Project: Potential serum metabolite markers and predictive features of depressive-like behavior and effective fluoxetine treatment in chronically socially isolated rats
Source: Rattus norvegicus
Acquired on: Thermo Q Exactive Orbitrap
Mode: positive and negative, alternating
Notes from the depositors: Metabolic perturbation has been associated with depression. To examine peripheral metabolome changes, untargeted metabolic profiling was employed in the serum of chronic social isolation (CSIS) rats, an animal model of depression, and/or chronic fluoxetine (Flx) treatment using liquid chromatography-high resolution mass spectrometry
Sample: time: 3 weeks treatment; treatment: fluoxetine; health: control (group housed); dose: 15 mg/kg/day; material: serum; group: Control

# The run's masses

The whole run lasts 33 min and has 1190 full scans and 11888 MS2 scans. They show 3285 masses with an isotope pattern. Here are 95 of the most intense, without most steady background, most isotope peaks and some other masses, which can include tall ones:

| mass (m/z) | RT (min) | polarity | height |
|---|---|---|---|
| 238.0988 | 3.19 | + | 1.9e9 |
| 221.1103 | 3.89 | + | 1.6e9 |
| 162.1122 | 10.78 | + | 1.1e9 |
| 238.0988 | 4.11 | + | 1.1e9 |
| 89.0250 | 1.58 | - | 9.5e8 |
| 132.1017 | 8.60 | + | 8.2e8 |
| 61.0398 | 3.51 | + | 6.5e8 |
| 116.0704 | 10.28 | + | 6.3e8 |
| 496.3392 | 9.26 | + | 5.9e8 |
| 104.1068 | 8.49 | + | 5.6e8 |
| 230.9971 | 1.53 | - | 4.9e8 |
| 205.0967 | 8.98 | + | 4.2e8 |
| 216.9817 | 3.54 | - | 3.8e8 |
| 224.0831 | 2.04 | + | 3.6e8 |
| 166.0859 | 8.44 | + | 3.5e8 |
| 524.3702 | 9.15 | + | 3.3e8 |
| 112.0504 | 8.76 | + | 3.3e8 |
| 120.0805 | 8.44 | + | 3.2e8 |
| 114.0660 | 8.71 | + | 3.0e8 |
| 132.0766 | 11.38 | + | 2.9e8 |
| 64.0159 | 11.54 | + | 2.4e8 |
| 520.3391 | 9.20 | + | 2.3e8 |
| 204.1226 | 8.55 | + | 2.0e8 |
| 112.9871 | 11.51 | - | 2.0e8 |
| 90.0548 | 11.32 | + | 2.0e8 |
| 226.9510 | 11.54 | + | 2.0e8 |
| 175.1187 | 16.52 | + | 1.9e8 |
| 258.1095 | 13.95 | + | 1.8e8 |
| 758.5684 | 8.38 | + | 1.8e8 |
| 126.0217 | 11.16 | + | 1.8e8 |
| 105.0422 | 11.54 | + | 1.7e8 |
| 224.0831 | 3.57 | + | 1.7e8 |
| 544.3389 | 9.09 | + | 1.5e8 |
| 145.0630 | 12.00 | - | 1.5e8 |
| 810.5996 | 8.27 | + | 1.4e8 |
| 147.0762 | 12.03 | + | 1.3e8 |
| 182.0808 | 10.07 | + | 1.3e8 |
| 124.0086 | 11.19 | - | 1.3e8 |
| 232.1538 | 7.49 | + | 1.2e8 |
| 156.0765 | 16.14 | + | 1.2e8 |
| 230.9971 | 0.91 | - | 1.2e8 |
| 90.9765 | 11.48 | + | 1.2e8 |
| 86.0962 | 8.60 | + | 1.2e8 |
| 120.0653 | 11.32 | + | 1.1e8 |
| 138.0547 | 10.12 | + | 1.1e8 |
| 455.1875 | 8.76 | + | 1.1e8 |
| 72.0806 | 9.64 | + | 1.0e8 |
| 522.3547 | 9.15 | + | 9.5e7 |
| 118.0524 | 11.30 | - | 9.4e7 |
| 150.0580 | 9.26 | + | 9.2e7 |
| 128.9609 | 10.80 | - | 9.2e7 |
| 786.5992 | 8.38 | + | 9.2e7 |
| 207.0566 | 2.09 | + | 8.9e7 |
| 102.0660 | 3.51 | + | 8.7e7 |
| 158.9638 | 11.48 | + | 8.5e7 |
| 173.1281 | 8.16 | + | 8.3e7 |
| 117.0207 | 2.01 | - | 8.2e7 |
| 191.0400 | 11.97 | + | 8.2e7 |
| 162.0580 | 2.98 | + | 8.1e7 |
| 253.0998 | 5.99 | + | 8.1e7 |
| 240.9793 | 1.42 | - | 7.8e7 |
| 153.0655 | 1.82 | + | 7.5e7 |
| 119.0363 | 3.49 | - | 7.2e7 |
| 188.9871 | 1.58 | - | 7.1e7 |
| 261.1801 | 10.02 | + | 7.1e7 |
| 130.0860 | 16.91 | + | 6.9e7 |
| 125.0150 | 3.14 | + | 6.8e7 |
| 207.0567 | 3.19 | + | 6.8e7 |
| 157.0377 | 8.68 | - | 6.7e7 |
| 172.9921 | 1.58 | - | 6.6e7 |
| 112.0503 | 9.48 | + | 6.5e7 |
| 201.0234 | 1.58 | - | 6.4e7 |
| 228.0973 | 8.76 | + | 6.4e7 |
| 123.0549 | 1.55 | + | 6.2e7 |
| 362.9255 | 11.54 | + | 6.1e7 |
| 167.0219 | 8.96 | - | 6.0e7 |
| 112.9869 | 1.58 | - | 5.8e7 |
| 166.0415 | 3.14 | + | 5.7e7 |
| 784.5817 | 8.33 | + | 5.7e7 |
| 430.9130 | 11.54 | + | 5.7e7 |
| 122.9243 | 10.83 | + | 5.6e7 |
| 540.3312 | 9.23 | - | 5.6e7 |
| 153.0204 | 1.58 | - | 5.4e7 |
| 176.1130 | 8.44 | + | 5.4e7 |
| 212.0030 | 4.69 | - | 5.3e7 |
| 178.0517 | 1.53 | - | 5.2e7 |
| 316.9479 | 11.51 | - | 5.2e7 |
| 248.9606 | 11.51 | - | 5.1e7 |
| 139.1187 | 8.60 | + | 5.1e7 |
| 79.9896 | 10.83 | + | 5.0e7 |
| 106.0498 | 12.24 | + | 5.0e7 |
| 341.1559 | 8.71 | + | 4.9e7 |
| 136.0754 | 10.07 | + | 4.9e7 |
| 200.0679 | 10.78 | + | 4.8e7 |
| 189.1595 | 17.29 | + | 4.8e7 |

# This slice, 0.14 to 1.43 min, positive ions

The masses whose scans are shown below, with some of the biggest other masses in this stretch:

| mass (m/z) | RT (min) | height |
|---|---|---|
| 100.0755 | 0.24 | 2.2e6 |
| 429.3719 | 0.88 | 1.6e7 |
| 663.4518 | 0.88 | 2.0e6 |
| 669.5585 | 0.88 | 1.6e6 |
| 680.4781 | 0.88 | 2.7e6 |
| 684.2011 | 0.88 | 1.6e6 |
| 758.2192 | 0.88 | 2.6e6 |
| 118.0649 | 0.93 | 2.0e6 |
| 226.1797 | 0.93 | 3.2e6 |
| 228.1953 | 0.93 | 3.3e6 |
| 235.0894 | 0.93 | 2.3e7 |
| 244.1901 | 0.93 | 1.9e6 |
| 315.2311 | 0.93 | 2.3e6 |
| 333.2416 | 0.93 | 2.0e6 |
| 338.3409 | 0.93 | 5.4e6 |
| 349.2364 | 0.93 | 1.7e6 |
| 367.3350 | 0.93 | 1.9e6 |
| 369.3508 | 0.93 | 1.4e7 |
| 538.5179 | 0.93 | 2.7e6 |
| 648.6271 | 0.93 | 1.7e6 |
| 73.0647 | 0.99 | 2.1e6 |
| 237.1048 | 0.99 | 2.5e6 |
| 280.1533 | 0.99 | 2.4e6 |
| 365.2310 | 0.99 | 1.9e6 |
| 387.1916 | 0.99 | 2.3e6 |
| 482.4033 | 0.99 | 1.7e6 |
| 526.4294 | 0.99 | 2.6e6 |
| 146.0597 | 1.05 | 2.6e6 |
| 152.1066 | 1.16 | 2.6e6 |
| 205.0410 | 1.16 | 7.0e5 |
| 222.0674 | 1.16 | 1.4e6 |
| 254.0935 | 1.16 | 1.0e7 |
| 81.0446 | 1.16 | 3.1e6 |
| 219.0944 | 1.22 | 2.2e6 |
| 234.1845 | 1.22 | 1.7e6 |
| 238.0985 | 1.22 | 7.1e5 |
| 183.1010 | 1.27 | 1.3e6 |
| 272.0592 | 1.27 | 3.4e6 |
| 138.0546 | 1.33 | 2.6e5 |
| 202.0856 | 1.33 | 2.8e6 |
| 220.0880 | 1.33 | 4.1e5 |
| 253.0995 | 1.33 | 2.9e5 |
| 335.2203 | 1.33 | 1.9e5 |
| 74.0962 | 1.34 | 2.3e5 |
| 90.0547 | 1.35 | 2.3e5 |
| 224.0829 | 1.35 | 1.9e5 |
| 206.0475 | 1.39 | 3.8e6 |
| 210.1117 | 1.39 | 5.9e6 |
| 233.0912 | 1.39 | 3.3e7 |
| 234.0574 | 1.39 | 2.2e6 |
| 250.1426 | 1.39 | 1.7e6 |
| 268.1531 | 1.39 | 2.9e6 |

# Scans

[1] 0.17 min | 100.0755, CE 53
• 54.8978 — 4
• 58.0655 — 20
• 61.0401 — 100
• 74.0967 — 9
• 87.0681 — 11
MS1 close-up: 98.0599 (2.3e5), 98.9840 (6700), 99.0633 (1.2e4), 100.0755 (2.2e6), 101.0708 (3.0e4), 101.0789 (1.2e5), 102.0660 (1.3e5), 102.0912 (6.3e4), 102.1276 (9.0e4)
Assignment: Best ion formula, uncertain: C5H10NO+. Some main peaks are unassigned, so the spectrum may be mixed.

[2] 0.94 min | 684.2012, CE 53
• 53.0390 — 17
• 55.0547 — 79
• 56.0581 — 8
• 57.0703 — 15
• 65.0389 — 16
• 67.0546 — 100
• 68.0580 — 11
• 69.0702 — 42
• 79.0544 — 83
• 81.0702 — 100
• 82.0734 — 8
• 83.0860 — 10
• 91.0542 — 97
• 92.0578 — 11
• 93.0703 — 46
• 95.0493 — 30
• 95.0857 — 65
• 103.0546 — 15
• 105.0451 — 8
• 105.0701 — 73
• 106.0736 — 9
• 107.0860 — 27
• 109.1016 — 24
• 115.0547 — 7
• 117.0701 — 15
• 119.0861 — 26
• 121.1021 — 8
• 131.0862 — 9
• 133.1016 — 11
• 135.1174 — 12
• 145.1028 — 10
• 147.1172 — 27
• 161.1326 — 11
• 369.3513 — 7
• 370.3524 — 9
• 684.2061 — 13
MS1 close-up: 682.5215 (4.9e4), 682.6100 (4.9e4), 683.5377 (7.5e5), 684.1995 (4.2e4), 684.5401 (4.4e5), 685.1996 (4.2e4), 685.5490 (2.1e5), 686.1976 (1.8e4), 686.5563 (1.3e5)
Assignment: No annotation. The spectrum may be mixed.

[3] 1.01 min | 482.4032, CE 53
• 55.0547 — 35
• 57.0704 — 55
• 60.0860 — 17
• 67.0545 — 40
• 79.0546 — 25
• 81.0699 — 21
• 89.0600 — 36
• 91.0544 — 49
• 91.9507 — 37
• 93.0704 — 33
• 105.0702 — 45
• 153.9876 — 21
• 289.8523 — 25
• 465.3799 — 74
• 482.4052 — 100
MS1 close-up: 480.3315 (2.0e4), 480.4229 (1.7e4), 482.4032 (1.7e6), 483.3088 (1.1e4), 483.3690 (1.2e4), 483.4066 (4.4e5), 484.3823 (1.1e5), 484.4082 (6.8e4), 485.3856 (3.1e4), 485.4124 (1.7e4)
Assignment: Ion C25H56NO7+, likely [M+NH4]+ of C25H52O7; structure open. This scan alone may not settle the call.
Structure candidates for C25H52O7 [M+NH4]+, most likely first:
CCCCCCCCCCCCCOCCOCCOCCOCCOCCOCCO 0.39
CC(C)CCCCCCCCCCOCCOCCOCCOCCOCCOCCO 0.06
something else 0.55
Fragment ions:
55.0547 C4H7+
57.0704 C4H9+
67.0545 C5H7+
79.0546 C6H7+
81.0699 C6H9+
91.0544 C7H7+
93.0704 C7H9+
105.0702 C8H9+
465.3799 C25H53O7+ (NH3 lost)
482.4052 precursor

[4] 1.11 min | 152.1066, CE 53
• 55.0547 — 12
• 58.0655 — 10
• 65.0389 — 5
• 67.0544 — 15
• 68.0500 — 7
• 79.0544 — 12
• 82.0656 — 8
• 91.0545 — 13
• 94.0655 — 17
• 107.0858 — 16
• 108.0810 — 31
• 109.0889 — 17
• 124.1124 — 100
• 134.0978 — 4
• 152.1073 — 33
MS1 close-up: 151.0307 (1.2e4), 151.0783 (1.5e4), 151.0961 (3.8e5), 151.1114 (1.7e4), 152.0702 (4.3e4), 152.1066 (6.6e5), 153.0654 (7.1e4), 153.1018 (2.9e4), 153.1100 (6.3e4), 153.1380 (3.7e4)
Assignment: The ion is C9H14NO+.
Fragment ions:
55.0547 C4H7+ (C5H7NO lost)
58.0655 C3H8N+ (C6H6O lost)
65.0389 C5H5+ (C4H9NO lost)
67.0544 C5H7+ (C4H7NO lost)
68.0500 C4H6N+ (C5H8O lost)
79.0544 C6H7+ (C3H7NO lost)
82.0656 C5H8N+ (C4H6O lost)
91.0545 C7H7+ (C2H7NO lost)
94.0655 C6H8N+ (C3H6O lost)
107.0858 C8H11+ (CH3NO lost)
108.0810 C7H10N+ (C2H4O lost)
124.1124 C8H14N+ (CO lost)
152.1073 precursor

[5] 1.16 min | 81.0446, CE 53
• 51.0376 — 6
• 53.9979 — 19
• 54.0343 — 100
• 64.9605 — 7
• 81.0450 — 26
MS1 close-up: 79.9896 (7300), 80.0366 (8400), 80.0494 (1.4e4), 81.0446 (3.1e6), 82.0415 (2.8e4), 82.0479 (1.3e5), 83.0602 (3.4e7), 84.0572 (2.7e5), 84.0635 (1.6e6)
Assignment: Ion C4H5N2+, likely [M+H]+ of C4H4N2; structure open.
Fragment ions:
54.0343 C3H4N+ (HCN lost)
81.0450 precursor

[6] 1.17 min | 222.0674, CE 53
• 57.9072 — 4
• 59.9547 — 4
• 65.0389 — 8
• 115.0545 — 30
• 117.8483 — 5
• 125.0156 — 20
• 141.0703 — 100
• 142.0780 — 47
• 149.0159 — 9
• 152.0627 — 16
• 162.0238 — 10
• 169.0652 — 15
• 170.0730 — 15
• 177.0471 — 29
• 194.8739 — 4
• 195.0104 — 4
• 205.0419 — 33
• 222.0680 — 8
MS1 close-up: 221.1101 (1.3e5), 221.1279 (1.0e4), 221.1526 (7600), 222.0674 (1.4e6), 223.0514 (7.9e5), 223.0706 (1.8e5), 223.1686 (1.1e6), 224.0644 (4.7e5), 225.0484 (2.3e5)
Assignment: [M+H]+ of C12H12ClNO, probably Dehydronorketamine, NC1(c2ccccc2Cl)CCC=CC1=O.
Structure candidates for C12H12ClNO [M+H]+, most likely first:
Dehydronorketamine, NC1(c2ccccc2Cl)CCC=CC1=O 0.76
something else 0.24
Fragment ions:
65.0389 C5H5+
115.0545 C9H7+
125.0156 C7H6Cl+ chlorobenzyl
141.0703 C11H9+ (CH4ClNO lost)
142.0780 C11H10+•
149.0159 C9H6Cl+ (C3H7NO lost)
152.0627 C12H8+•
169.0652 C9H12ClN+•
177.0471 C11H10Cl+ (CH3NO lost)
205.0419 C12H10ClO+ (NH3 lost)
222.0680 precursor

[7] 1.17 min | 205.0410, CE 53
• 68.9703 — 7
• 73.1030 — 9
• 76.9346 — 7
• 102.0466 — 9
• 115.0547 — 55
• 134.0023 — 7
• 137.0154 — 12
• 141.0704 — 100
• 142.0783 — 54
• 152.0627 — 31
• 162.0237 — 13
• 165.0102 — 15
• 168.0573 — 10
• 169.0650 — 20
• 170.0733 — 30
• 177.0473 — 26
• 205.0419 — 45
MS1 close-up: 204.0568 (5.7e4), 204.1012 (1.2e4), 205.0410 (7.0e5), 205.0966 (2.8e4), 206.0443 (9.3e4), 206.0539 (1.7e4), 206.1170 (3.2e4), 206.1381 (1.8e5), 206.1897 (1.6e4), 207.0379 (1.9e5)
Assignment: Elutes with scan 6, and the two masses fit one molecule, C12H12ClNO, as [M+H]+ there and [M+H-NH3]+ here. The ion is then C12H10ClO+.
Fragment ions:
115.0547 C9H7+ (C3H3ClO lost)
137.0154 C8H6Cl+ (C4H4O lost)
141.0704 C11H9+ (CHClO lost)
142.0783 C11H10+•
152.0627 C12H8+•
162.0237 C10H7Cl+•
165.0102 C9H6ClO+ (C3H4 lost)
169.0650 C12H9O+ (HCl lost)
170.0733 C12H10O+•
177.0473 C11H10Cl+ (CO lost)
205.0419 precursor

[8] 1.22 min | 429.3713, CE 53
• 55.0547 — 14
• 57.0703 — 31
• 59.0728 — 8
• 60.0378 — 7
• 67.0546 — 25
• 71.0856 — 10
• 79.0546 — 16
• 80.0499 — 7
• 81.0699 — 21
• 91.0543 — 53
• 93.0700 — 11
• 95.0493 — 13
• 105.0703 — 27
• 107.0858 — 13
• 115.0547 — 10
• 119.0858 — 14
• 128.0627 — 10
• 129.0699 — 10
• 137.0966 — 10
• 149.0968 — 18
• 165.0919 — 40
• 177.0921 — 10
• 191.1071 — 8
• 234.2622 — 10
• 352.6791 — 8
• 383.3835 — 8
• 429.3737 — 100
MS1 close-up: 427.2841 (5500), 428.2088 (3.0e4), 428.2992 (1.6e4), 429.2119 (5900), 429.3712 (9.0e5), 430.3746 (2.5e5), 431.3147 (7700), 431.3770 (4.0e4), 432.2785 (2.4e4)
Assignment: The ion is C29H49O2+.
Fragment ions:
55.0547 C4H7+
57.0703 C4H9+
67.0546 C5H7+
71.0856 C5H11+
79.0546 C6H7+
81.0699 C6H9+
91.0543 C7H7+
93.0700 C7H9+
95.0493 C6H7O+
105.0703 C8H9+
107.0858 C8H11+
115.0547 C9H7+
119.0858 C9H11+
128.0627 C10H8+•
129.0699 C10H9+
137.0966 C9H13O+
149.0968 C10H13O+
165.0919 C10H13O2+
177.0921 C11H13O2+
191.1071 C12H15O2+
429.3737 precursor

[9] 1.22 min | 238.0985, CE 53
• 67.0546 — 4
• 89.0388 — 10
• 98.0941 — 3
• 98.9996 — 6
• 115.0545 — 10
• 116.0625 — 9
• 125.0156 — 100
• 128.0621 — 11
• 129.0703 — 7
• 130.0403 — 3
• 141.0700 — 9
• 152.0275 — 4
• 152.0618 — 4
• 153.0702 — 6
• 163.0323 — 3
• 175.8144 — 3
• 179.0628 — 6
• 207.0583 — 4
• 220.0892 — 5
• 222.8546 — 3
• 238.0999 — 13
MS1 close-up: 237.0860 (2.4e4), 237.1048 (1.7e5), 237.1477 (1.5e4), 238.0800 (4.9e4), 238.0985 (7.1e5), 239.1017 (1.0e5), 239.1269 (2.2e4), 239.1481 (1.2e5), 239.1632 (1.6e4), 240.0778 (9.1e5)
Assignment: The ion is C13H17ClNO+.
Fragment ions:
89.0388 C7H5+
98.9996 C5H4Cl+
115.0545 C9H7+
125.0156 C7H6Cl+
128.0621 C10H8+•
129.0703 C10H9+
141.0700 C11H9+
152.0275 C8H7ClN+ (C5H10O lost)
179.0628 C11H12Cl+ (C2H5NO lost)
207.0583 C12H12ClO+ (CH5N lost)
220.0892 C13H15ClN+ (H2O lost)
238.0999 precursor

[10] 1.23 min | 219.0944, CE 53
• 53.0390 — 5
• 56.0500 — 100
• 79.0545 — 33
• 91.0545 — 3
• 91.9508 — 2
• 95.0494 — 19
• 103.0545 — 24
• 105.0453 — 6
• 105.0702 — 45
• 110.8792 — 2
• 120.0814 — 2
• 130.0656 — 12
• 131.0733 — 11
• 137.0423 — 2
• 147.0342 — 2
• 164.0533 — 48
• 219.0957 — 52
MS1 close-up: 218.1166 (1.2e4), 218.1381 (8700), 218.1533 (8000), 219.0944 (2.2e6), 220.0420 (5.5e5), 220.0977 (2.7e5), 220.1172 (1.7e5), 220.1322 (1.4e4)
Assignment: Ion C12H15N2S+, likely [M+H]+ of C12H14N2S; structure open.
Structure candidates for C12H14N2S [M+H]+, most likely first:
C#CCNC(=S)Nc1c(C)cccc1C (in silico) 0.13
something else 0.87
Fragment ions:
53.0390 C4H5+
56.0500 C3H6N+
79.0545 C6H7+
103.0545 C8H7+
105.0453 C6H5N2+
105.0702 C8H9+
130.0656 C9H8N+ (C3H7NS lost)
131.0733 C9H9N+•
164.0533 C9H10NS+ (C3H5N lost)
219.0957 precursor

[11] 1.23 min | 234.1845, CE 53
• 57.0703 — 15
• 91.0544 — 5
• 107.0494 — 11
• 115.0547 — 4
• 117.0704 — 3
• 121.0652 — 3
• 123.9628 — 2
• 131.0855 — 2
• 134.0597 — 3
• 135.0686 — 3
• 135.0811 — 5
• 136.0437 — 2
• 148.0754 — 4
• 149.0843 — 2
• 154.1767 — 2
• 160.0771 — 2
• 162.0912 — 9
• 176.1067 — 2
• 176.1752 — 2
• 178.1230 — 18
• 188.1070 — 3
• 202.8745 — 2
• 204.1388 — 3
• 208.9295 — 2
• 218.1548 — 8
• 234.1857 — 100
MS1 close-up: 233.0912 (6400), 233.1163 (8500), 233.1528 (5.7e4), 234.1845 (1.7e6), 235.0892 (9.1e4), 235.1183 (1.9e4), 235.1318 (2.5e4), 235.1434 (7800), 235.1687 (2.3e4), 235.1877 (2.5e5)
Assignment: Ion C15H24NO+, likely [M+H]+ of C15H23NO; structure open.
Structure candidates for C15H23NO [M+H]+, most likely first:
2,6-ditert-butyl-4-methanimidoylphenol, CC(C)(C)c1cc(C=N)cc(C(C)(C)C)c1O 0.14
something else 0.86
Fragment ions:
57.0703 C4H9+
91.0544 C7H7+
107.0494 C7H7O+
115.0547 C9H7+
117.0704 C9H9+
121.0652 C8H9O+
131.0855 C10H11+
134.0597 C8H8NO+
135.0686 C8H9NO+•
135.0811 C9H11O+ (C6H13N lost)
148.0754 C9H10NO+ (C6H14 lost)
149.0843 C9H11NO+•
162.0912 C10H12NO+ (C5H12 lost)
176.1067 C11H14NO+ (C4H10 lost)
178.1230 C11H16NO+ (C4H8 lost)
204.1388 C13H18NO+ (C2H6 lost)
218.1548 C14H20NO+ (CH4 lost)
234.1857 precursor

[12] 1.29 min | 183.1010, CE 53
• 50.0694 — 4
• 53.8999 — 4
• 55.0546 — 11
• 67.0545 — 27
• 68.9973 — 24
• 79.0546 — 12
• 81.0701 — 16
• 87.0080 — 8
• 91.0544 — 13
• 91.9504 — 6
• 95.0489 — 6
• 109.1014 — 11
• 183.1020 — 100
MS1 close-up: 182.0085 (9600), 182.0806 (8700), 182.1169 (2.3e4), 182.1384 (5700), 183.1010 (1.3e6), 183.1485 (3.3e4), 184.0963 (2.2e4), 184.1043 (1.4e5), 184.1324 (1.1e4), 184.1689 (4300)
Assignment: Ion C10H15O3+, likely [M+H]+ of C10H14O3; structure open.
Structure candidates for C10H14O3 [M+H]+, most likely first:
4-hydroxy-6-pentylpyran-2-one, CCCCCc1cc(O)cc(=O)o1 0.20
4-hydroxy-6-[(2R)-pentan-2-yl]pyran-2-one, CCCC(C)c1cc(O)cc(=O)o1 0.08
6-butyl-4-hydroxy-5-methylpyran-2-one, CCCCc1oc(=O)cc(O)c1C 0.07
Fistupyrone, CC(C)CCc1cc(O)cc(=O)o1 0.04
5-ethyl-4-hydroxy-6-propylpyran-2-one, CCCc1oc(=O)cc(O)c1CC 0.04
something else 0.57
Fragment ions:
55.0546 C4H7+
67.0545 C5H7+
68.9973 C3HO2+
79.0546 C6H7+
81.0701 C6H9+
87.0080 C3H3O3+ (C7H12 lost)
91.0544 C7H7+ (C3H8O3 lost)
95.0489 C6H7O+ (C4H8O2 lost)
109.1014 C8H13+ (C2H2O3 lost)
183.1020 precursor

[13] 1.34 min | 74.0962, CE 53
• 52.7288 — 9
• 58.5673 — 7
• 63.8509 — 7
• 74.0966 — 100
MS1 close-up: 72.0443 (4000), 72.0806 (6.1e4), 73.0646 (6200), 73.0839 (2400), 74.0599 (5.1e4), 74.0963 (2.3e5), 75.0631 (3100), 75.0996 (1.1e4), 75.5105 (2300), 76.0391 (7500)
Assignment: The ion is C4H12N+. This scan alone may not settle the call.

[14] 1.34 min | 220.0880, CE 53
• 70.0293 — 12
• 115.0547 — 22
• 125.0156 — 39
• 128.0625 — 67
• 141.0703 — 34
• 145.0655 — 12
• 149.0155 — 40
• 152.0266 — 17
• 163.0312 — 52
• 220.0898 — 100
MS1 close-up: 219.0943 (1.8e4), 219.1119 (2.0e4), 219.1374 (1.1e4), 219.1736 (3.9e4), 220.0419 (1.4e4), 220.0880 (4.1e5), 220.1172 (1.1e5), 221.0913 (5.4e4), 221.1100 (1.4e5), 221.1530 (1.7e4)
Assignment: The ion is C13H15ClN+.
Fragment ions:
115.0547 C9H7+
125.0156 C7H6Cl+ (C6H9N lost)
128.0625 C10H8+•
141.0703 C11H9+ (C2H6ClN lost)
149.0155 C9H6Cl+ (C4H9N lost)
152.0266 C8H7ClN+ (C5H8 lost)
163.0312 C10H8Cl+ (C3H7N lost)
220.0898 precursor

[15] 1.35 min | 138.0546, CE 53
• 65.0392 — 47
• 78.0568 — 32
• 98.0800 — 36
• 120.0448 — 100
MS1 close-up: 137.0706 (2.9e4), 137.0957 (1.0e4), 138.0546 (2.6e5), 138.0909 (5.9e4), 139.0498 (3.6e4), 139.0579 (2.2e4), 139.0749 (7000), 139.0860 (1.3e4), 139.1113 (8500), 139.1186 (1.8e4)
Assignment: The ion is C7H8NO2+.
Fragment ions:
65.0392 C5H5+ (C2H3NO2 lost)
120.0448 C7H6NO+ (H2O lost)

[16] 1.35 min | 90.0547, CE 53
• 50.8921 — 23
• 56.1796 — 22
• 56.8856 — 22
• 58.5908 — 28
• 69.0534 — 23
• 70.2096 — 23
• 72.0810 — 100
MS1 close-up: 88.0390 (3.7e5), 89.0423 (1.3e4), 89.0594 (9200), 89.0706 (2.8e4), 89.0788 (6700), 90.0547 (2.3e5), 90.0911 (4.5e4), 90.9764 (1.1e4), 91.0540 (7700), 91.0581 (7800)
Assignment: Best ion formula, uncertain: C3H8NO2+. This scan alone may not settle the call. Some main peaks are unassigned, so the spectrum may be mixed.

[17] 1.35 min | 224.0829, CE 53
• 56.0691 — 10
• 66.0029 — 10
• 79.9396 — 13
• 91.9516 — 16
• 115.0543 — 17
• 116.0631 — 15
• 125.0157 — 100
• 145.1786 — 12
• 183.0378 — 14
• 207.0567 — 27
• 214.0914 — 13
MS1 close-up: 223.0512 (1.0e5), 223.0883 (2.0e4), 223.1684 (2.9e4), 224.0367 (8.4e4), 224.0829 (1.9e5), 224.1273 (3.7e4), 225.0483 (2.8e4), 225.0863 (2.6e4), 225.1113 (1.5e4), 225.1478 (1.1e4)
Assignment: The ion is C12H15ClNO+.
Fragment ions:
115.0543 C9H7+
116.0631 C9H8+•
125.0157 C7H6Cl+ (C5H9NO lost)

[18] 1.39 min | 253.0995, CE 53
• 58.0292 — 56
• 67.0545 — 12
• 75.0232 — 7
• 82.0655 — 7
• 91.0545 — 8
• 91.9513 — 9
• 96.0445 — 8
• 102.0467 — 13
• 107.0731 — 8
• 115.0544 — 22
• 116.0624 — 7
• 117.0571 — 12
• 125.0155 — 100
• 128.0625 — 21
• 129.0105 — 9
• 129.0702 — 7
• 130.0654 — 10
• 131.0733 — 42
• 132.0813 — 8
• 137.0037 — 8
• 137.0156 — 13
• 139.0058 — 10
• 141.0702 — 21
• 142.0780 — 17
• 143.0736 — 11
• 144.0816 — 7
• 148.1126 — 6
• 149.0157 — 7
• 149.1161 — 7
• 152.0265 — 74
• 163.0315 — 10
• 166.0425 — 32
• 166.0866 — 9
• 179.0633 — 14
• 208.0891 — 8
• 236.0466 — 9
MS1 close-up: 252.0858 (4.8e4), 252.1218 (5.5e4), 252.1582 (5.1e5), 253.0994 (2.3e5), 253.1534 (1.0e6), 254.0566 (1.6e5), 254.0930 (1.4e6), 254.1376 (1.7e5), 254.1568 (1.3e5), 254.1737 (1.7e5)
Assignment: Best ion formula, uncertain: C12H15N2O4+. The selected precursor is its M+2 isotope peak. The spectrum may be mixed.

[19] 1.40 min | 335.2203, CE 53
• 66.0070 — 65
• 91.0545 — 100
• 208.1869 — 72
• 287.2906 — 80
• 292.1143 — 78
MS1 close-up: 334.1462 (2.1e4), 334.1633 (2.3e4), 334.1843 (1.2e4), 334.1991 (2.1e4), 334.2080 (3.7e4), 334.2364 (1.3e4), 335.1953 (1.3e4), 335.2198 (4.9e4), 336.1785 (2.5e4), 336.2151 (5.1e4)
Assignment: The ion is C20H31O4+. This scan alone may not settle the call. Some main peaks are unassigned, so the spectrum may be mixed.

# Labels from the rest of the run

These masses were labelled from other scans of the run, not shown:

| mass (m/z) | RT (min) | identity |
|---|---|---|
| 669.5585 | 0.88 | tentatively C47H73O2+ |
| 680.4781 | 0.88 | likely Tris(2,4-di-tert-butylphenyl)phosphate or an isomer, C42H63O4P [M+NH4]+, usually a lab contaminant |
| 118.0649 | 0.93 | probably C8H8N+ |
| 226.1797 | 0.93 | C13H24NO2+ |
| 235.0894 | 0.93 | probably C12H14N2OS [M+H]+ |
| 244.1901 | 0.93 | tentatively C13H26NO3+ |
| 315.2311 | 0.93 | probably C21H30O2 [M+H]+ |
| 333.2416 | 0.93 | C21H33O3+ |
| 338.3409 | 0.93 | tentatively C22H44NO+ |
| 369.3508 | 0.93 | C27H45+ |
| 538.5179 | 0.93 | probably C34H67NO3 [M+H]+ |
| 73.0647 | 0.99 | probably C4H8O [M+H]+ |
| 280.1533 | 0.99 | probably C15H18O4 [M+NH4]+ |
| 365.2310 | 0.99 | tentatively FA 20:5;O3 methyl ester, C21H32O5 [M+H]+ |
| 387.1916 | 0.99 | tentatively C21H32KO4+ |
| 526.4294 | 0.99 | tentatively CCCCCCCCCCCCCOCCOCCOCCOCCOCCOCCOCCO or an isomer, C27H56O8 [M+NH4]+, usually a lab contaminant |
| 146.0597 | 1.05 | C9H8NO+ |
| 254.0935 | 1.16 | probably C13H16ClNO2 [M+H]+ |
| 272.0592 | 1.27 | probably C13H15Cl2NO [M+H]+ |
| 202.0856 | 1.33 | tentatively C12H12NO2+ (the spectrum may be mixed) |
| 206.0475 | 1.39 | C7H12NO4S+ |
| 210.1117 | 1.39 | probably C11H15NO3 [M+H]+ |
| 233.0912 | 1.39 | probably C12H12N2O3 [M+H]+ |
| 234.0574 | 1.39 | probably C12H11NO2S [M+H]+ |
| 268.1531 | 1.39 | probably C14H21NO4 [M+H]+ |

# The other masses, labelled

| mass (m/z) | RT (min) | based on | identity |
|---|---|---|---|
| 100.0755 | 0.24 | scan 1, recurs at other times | tentatively C5H10NO+ (the spectrum may be mixed) (perhaps background, or a peak's tail) |
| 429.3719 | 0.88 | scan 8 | C29H49O2+ |
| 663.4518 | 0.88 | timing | probably [M+H]+ of the molecule that gives 680.4781 (likely Tris(2,4-di-tert-butylphenyl)phosphate or an isomer), usually a lab contaminant |
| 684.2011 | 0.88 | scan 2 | unknown |
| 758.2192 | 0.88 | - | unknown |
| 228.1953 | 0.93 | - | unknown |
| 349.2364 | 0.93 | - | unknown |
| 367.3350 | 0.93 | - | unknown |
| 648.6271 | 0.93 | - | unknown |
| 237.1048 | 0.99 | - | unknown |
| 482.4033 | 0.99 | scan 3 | probably C25H52O7 [M+NH4]+ |
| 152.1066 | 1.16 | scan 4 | C9H14NO+ |
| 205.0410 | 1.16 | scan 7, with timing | probably [M+H-NH3]+ of the molecule that gives 222.0674 (likely Dehydronorketamine) |
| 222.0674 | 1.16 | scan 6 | likely Dehydronorketamine, C12H12ClNO [M+H]+ |
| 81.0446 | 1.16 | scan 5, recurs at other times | probably C4H4N2 [M+H]+ (perhaps background, or a peak's tail) |
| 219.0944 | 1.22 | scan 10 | probably C12H14N2S [M+H]+ |
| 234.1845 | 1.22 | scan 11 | probably C15H23NO [M+H]+ |
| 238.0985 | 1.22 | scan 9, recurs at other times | C13H17ClNO+ (perhaps background, or a peak's tail) |
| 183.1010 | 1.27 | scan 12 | probably C10H14O3 [M+H]+ |
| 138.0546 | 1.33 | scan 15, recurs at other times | C7H8NO2+ (perhaps background, or a peak's tail) |
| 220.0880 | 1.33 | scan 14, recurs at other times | C13H15ClN+ (perhaps background, or a peak's tail) |
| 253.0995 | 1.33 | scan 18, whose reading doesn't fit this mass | unknown |
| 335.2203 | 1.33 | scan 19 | probably C20H31O4+ (the spectrum may be mixed) |
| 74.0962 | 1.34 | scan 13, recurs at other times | probably C4H12N+ (perhaps background, or a peak's tail) |
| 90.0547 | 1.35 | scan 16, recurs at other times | tentatively C3H8NO2+ (the spectrum may be mixed) (perhaps background, or a peak's tail) |
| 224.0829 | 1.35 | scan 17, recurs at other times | C12H15ClNO+ (perhaps background, or a peak's tail) |
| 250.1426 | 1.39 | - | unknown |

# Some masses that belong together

- At 0.88 min, 2 masses probably come from one molecule, likely Tris(2,4-di-tert-butylphenyl)phosphate or an isomer (C42H63O4P), usually a lab contaminant: 680.4781 [M+NH4]+ and 663.4518 [M+H]+.
- At 1.16 min, 2 masses probably come from one molecule, likely Dehydronorketamine (C12H12ClNO): 222.0674 [M+H]+ and 205.0410 [M+H-NH3]+.